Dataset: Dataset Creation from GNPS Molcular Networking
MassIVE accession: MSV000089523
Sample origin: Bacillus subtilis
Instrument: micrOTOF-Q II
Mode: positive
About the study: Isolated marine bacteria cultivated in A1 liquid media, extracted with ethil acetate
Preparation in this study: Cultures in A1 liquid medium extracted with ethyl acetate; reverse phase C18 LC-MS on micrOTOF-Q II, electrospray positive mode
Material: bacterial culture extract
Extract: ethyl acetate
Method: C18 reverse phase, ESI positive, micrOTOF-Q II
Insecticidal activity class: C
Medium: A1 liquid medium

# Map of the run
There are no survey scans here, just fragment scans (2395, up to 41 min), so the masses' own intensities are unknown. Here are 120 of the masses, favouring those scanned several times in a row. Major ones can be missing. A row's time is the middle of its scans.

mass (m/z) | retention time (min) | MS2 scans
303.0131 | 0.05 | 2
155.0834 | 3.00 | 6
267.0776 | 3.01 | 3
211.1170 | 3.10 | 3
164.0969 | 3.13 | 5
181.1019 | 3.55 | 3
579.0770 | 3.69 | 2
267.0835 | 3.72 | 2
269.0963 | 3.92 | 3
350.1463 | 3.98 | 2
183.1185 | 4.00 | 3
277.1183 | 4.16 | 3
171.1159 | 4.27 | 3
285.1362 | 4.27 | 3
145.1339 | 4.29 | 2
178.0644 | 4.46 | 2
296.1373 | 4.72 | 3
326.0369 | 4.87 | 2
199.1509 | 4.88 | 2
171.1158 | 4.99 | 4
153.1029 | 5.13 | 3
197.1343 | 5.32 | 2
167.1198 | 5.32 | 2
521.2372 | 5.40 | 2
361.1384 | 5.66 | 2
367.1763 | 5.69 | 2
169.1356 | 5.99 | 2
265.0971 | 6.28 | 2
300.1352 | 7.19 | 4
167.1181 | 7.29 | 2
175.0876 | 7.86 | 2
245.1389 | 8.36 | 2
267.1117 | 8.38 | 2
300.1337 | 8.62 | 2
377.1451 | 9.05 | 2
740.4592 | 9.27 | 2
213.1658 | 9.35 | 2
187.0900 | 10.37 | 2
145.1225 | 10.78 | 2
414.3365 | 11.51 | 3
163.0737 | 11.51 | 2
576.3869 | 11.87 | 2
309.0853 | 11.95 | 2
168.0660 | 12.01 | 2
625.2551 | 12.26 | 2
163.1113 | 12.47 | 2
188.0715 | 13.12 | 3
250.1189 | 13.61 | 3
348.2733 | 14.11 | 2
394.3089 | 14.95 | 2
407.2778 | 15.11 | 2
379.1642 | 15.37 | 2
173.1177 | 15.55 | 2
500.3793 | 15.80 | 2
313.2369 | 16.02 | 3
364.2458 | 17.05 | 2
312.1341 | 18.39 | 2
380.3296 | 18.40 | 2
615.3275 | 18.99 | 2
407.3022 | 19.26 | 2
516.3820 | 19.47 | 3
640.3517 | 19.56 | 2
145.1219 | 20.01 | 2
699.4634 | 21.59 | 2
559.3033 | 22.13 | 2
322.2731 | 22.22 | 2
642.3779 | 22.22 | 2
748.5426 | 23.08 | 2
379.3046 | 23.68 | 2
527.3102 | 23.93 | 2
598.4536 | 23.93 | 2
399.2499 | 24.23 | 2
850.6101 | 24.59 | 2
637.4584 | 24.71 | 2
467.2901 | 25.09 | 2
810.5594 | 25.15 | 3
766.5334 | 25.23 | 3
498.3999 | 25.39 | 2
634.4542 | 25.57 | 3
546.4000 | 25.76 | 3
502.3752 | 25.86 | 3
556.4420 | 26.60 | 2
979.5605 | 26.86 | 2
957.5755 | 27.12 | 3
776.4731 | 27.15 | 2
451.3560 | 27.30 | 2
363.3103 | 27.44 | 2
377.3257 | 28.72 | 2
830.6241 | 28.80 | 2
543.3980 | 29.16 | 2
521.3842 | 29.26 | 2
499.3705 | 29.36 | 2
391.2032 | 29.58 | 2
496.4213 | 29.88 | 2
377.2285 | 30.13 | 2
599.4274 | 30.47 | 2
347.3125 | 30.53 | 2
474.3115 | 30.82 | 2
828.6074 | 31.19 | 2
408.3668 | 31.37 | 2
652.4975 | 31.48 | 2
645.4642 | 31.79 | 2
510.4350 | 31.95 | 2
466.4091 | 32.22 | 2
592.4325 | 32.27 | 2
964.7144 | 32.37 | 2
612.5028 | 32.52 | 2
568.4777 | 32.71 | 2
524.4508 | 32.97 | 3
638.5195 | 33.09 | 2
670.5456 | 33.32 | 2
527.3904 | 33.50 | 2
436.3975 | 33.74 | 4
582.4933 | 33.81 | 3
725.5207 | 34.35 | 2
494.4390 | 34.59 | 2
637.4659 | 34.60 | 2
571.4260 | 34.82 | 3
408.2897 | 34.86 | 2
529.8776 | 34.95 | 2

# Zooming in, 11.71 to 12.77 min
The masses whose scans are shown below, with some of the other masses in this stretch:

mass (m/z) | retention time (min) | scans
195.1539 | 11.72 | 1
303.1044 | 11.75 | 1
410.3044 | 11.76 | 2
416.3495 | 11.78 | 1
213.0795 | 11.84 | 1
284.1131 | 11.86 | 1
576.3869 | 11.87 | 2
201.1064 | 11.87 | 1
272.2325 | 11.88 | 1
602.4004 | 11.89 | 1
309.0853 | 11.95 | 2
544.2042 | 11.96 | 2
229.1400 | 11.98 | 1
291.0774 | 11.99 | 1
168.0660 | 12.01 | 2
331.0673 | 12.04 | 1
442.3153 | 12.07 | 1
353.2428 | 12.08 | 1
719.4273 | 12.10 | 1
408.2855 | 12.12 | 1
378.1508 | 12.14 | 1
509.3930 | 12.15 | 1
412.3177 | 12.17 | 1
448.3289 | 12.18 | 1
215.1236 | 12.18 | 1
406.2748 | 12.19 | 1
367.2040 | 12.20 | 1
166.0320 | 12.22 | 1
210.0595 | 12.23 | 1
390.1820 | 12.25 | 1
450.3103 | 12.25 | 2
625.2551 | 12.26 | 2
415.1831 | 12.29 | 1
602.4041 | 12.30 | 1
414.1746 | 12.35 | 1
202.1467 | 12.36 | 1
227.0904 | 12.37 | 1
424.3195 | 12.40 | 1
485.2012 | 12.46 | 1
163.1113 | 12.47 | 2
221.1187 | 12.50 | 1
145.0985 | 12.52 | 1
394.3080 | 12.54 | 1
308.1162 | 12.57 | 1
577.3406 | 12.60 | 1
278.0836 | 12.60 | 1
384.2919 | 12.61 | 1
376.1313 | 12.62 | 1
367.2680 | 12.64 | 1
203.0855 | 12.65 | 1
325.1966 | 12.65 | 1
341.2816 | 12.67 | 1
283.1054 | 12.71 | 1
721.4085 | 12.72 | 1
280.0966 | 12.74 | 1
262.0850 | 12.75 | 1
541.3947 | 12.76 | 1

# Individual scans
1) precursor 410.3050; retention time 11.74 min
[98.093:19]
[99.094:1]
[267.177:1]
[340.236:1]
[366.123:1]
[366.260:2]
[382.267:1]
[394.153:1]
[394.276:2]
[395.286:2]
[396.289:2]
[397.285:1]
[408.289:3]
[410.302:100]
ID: Likely formula C27H39NO2 ([M+H]+, ion C27H40NO2+).

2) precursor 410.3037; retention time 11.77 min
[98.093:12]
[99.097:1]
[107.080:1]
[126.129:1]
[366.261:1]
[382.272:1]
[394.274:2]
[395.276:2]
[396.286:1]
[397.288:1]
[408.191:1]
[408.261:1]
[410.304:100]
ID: Likely formula C27H39NO2 ([M+H]+, ion C27H40NO2+).

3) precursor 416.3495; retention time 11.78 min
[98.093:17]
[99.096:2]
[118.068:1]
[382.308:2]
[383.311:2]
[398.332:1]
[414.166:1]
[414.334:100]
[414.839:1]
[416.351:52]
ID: The ion is C27H46NO2+.

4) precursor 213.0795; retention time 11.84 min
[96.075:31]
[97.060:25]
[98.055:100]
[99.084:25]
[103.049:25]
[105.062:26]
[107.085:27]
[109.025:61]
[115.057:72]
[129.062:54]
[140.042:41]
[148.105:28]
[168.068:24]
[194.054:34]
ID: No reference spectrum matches. No confident formula.

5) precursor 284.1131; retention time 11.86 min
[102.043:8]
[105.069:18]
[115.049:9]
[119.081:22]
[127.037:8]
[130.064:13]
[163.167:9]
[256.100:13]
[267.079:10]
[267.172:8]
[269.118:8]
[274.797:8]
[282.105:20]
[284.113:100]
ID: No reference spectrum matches. No confident formula.

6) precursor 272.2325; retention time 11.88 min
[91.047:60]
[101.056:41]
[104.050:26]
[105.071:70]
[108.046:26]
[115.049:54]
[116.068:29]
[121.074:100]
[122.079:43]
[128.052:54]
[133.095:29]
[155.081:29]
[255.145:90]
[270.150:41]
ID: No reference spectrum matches. No confident formula. Fragments with one fitting formula: 133.095 C5H13N2O2+.

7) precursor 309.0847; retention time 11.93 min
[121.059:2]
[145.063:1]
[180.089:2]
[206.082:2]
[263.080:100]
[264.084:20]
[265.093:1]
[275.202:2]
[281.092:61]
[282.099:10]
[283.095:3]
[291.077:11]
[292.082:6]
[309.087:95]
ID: Likely Flazin, O=C(O)c1cc2c([nH]c3ccccc32)c(-c2ccc(CO)o2)n1 (C17H12N2O4, [M+H]+).
Peak assignments:
263.080: C16H11N2O2+ (loss of CH2O2)
281.092: C16H13N2O3+ (loss of CO)
291.077: C17H11N2O3+ (loss of H2O)
309.087: C17H13N2O4+ precursor
Ranked candidates for C17H12N2O4 [M+H]+:
Flazin, O=C(O)c1cc2c([nH]c3ccccc32)c(-c2ccc(CO)o2)n1 74%
other 26%

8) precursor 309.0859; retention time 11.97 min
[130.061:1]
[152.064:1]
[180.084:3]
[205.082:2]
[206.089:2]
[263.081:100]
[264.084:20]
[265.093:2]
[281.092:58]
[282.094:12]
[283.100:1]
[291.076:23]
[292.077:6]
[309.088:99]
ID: Likely Flazin, O=C(O)c1cc2c([nH]c3ccccc32)c(-c2ccc(CO)o2)n1 (C17H12N2O4, [M+H]+).
Peak assignments:
263.081: C16H11N2O2+ (loss of CH2O2)
281.092: C16H13N2O3+ (loss of CO)
291.076: C17H11N2O3+ (loss of H2O)
309.088: C17H13N2O4+ precursor
Ranked candidates for C17H12N2O4 [M+H]+:
Flazin, O=C(O)c1cc2c([nH]c3ccccc32)c(-c2ccc(CO)o2)n1 74%
other 26%

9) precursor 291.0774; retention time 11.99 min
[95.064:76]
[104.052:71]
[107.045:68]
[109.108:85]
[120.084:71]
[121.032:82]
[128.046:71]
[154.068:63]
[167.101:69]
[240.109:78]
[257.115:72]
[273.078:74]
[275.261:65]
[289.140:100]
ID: The ion is C17H11N2O3+. Another ion of the same compound would help confirm this. Much of the strong signal is not assigned to this ion.

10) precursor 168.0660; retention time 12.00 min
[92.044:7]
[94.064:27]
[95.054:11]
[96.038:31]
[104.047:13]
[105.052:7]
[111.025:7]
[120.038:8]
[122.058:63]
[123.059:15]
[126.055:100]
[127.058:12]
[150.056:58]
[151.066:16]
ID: Tentative composition C8H10NO3+.
Peak assignments:
94.064: C6H8N+ (loss of C2H2O3)
122.058: C7H8NO+ (loss of CH2O2)
126.055: C6H8NO2+ (loss of C2H2O)

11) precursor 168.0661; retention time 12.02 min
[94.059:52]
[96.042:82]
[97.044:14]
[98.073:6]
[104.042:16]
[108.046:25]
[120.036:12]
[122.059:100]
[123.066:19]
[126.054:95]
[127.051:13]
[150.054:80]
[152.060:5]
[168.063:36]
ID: Tentative composition C8H10NO3+.
Peak assignments:
96.042: C5H6NO+ (loss of C3H4O2)
122.059: C7H8NO+ (loss of CH2O2)
126.054: C6H8NO2+ (loss of C2H2O)
150.054: C8H8NO2+ (loss of H2O)
168.063: C8H10NO3+ precursor

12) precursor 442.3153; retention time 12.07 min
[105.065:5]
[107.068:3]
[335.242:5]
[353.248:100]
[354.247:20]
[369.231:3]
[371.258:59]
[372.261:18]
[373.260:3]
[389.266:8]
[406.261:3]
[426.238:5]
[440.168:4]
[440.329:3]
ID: Tentatively CC(CCC(=O)O)C1CCC2C3C(O)C(O)C4CC(O)CCC4(C)C3CC(O)C12C (C24H40O6, [M+NH4]+). Class: Steroids and steroid derivatives.
Peak assignments:
335.242: C17H35O6+
353.248: C24H33O2+
371.258: C24H35O3+
389.266: C24H37O4+ (loss of 2 H2O + NH3)
Ranked candidates for C24H40O6 [M+NH4]+:
CC(CCC(=O)O)C1CCC2C3C(O)C(O)C4CC(O)CCC4(C)C3CC(O)C12C 65%
CC(CCC(=O)O)C1CCC2C3C(O)CC4(O)CC(O)CCC4(C)C3CC(O)C12C 4%
2b-Hydroxycholate, CC(CCC(=O)O)C1CCC2C3C(O)CC4CC(O)C(O)CC4(C)C3CC(O)C12C 3%
other 28%

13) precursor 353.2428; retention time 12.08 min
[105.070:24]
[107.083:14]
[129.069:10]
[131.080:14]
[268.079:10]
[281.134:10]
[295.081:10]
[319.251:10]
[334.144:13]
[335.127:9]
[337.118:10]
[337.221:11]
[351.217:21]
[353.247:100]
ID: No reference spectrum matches. No confident formula. Neutral losses: H2S to 319.251. Fragments with one fitting formula: 131.080 C5H11N2O2+, 105.070 C8H9+.

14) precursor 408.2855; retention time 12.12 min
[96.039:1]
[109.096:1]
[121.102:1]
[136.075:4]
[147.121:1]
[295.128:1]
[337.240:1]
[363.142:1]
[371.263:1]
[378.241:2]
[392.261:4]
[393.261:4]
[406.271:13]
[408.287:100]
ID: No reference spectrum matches. Formula candidates: C22H38N3O4+, score 0.16. Fragments with one fitting formula: 121.102 C9H13+.

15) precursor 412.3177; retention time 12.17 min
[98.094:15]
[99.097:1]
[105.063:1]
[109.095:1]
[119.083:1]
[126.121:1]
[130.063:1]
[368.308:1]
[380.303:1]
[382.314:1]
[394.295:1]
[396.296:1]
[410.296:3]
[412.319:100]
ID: Tentative composition C27H42NO2+. This scan alone may not settle the call.

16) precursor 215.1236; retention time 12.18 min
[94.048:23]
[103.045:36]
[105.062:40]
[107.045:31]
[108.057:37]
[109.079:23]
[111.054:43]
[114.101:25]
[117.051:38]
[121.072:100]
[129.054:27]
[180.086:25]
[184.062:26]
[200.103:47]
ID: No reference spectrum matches. No confident formula. Neutral losses: H2O + NH3 to 180.086.

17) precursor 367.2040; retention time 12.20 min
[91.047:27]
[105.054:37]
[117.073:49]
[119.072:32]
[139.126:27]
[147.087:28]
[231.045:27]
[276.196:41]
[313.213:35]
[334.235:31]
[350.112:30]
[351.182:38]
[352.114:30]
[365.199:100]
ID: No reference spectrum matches. No confident formula. Fragments with one fitting formula: 105.054 C4H9O3+.

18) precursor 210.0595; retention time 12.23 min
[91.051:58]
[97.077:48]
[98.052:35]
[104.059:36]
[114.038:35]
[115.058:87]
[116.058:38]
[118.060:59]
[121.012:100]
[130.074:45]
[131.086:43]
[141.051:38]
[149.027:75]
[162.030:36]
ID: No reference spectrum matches. No confident formula. Fragments with one fitting formula: 131.086 C10H11+.

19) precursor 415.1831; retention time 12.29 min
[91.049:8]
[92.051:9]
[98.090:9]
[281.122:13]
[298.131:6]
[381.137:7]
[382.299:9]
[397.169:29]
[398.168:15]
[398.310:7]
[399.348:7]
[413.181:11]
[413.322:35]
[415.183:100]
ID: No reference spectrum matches. No confident formula. Neutral losses: H2O to 397.169.

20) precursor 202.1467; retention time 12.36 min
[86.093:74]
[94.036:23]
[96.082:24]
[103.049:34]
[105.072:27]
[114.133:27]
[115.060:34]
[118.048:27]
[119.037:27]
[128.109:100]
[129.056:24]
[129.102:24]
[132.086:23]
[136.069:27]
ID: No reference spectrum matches. No confident formula. Fragments with one fitting formula: 96.082 C6H10N+.

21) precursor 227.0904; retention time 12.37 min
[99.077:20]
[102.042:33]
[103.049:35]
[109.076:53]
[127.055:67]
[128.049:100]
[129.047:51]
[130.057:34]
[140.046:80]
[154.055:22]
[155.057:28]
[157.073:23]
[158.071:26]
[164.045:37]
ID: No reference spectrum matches. No confident formula. Fragments with one fitting formula: 109.076 C6H9N2+, 103.049 C3H7N2O2+.

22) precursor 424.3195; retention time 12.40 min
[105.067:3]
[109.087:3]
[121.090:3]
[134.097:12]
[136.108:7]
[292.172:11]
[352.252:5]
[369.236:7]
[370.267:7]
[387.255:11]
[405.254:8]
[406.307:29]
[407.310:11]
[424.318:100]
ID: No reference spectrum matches. Formula candidates: C23H42N3O4+, score 0.20. Neutral losses: H2O to 406.307.

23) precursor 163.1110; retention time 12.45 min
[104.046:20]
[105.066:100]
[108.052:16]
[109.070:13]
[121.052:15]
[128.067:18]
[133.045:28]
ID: The ion is C11H15O+. This scan alone may not settle the call. Much of the strong signal is not assigned to this ion.

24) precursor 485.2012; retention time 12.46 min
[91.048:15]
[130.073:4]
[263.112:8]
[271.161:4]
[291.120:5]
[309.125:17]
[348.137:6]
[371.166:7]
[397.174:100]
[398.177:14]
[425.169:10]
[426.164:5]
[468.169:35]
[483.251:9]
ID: Tentative composition C24H29N4O7+.
Peak assignments:
91.048: C2H7N2O2+
425.169: C23H25N2O6+ (loss of CH4N2O)
426.164: C22H24N3O6+ (loss of C2H5NO)
468.169: C24H26N3O7+ (loss of NH3)

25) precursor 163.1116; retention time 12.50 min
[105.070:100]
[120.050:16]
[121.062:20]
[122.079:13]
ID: Likely formula C11H14O ([M+H]+, ion C11H15O+). Class: Benzene and substituted derivatives.
Peak assignments:
105.070: C8H9+ (loss of C3H6O)
Ranked candidates for C11H14O [M+H]+:
4-(4-Methylphenyl)-2-butanone, CC(=O)CCc1ccc(C)cc1 28%
Cc1ccc(CC(C)C=O)cc1 4%
other 68%

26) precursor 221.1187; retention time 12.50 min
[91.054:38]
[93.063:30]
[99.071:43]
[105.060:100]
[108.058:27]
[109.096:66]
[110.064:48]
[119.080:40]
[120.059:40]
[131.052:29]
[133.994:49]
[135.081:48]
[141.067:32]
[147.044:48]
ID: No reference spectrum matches. No confident formula. Fragments with one fitting formula: 91.054 C7H7+.

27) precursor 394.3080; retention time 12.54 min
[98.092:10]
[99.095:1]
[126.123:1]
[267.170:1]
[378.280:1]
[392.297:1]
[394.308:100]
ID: Likely formula C27H39NO ([M+H]+, ion C27H40NO+).

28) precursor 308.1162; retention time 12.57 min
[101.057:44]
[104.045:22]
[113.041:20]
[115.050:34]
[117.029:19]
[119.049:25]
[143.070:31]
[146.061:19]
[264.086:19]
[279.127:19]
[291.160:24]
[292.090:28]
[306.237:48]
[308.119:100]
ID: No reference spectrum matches. No confident formula. Neutral losses: C6H10O5 to 146.061.

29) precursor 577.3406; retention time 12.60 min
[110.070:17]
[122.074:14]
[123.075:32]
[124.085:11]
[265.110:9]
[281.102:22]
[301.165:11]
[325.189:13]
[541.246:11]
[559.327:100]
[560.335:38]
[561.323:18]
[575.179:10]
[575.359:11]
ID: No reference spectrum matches. Formula candidates: C33H45N4O5+, score 0.09. Neutral losses: H2O to 559.327.

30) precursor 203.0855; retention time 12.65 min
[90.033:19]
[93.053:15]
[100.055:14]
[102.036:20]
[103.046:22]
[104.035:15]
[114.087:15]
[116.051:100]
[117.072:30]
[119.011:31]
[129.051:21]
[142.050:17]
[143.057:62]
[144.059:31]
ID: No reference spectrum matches. No confident formula. Fragments with one fitting formula: 93.053 C3H9O3+.

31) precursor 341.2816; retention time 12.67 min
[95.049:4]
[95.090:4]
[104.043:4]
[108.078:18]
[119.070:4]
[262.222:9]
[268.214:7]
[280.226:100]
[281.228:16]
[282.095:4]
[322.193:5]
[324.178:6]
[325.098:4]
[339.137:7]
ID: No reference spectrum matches. Formula candidates: C19H37N2O3+, score 0.10.

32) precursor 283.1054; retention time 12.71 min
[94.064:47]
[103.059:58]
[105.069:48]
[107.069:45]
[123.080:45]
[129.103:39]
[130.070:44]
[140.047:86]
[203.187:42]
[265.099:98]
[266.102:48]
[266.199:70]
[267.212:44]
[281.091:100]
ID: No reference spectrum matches. Formula candidates: C16H15N2O3+, score 0.25. Fragments with one fitting formula: 107.069 C4H11O3+.

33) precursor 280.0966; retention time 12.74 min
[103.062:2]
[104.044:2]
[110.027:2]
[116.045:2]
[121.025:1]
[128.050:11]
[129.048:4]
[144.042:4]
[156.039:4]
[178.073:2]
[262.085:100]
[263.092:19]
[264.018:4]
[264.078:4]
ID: Tentative composition C17H14NO3+.
Peak assignments:
128.050: C9H6N+
144.042: C9H6NO+
262.085: C17H12NO2+ (loss of H2O)

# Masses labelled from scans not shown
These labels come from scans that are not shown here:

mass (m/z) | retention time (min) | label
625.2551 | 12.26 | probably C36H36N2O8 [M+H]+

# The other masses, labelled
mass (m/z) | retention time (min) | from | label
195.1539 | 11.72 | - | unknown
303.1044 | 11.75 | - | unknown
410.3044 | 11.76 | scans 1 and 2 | probably C27H39NO2 [M+H]+
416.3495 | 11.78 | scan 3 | probably C27H46NO2+
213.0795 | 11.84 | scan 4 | unknown
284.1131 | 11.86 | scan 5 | unknown
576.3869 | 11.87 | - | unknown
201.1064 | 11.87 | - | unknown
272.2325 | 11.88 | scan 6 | unknown
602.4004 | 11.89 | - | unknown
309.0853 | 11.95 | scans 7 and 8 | likely Flazin, C17H12N2O4 [M+H]+
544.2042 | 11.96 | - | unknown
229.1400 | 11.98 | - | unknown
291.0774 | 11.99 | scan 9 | probably C17H11N2O3+ (the spectrum may be mixed)
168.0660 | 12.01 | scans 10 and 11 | tentatively C8H10NO3+
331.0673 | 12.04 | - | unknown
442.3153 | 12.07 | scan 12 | tentatively CC(CCC(=O)O)C1CCC2C3C(O)C(O)C4CC(O)CCC4(C)C3CC(O)C12C, C24H40O6 [M+NH4]+
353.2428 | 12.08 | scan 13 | unknown
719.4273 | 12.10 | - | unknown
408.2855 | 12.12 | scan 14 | unknown
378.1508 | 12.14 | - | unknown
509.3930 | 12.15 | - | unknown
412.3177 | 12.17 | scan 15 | tentatively C27H42NO2+
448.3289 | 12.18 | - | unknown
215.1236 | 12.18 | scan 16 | unknown
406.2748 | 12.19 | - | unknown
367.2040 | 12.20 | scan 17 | unknown
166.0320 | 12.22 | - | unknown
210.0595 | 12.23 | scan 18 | unknown
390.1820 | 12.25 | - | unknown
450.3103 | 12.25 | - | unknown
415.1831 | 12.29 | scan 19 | unknown
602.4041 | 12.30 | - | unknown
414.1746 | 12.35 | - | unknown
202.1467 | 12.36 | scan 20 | unknown
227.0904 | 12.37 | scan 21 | unknown
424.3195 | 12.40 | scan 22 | unknown
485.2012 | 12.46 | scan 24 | tentatively C24H29N4O7+
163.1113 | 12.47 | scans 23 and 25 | probably C11H14O [M+H]+
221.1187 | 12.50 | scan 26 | unknown
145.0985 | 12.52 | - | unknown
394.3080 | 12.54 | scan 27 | probably C27H39NO [M+H]+
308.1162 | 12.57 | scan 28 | unknown
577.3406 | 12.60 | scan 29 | unknown
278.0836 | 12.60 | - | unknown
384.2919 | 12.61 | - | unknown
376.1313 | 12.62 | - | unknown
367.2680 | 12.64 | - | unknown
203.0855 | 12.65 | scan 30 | unknown
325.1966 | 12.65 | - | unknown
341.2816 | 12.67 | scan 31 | unknown
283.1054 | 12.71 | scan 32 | unknown
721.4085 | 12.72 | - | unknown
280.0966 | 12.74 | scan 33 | tentatively C17H14NO3+
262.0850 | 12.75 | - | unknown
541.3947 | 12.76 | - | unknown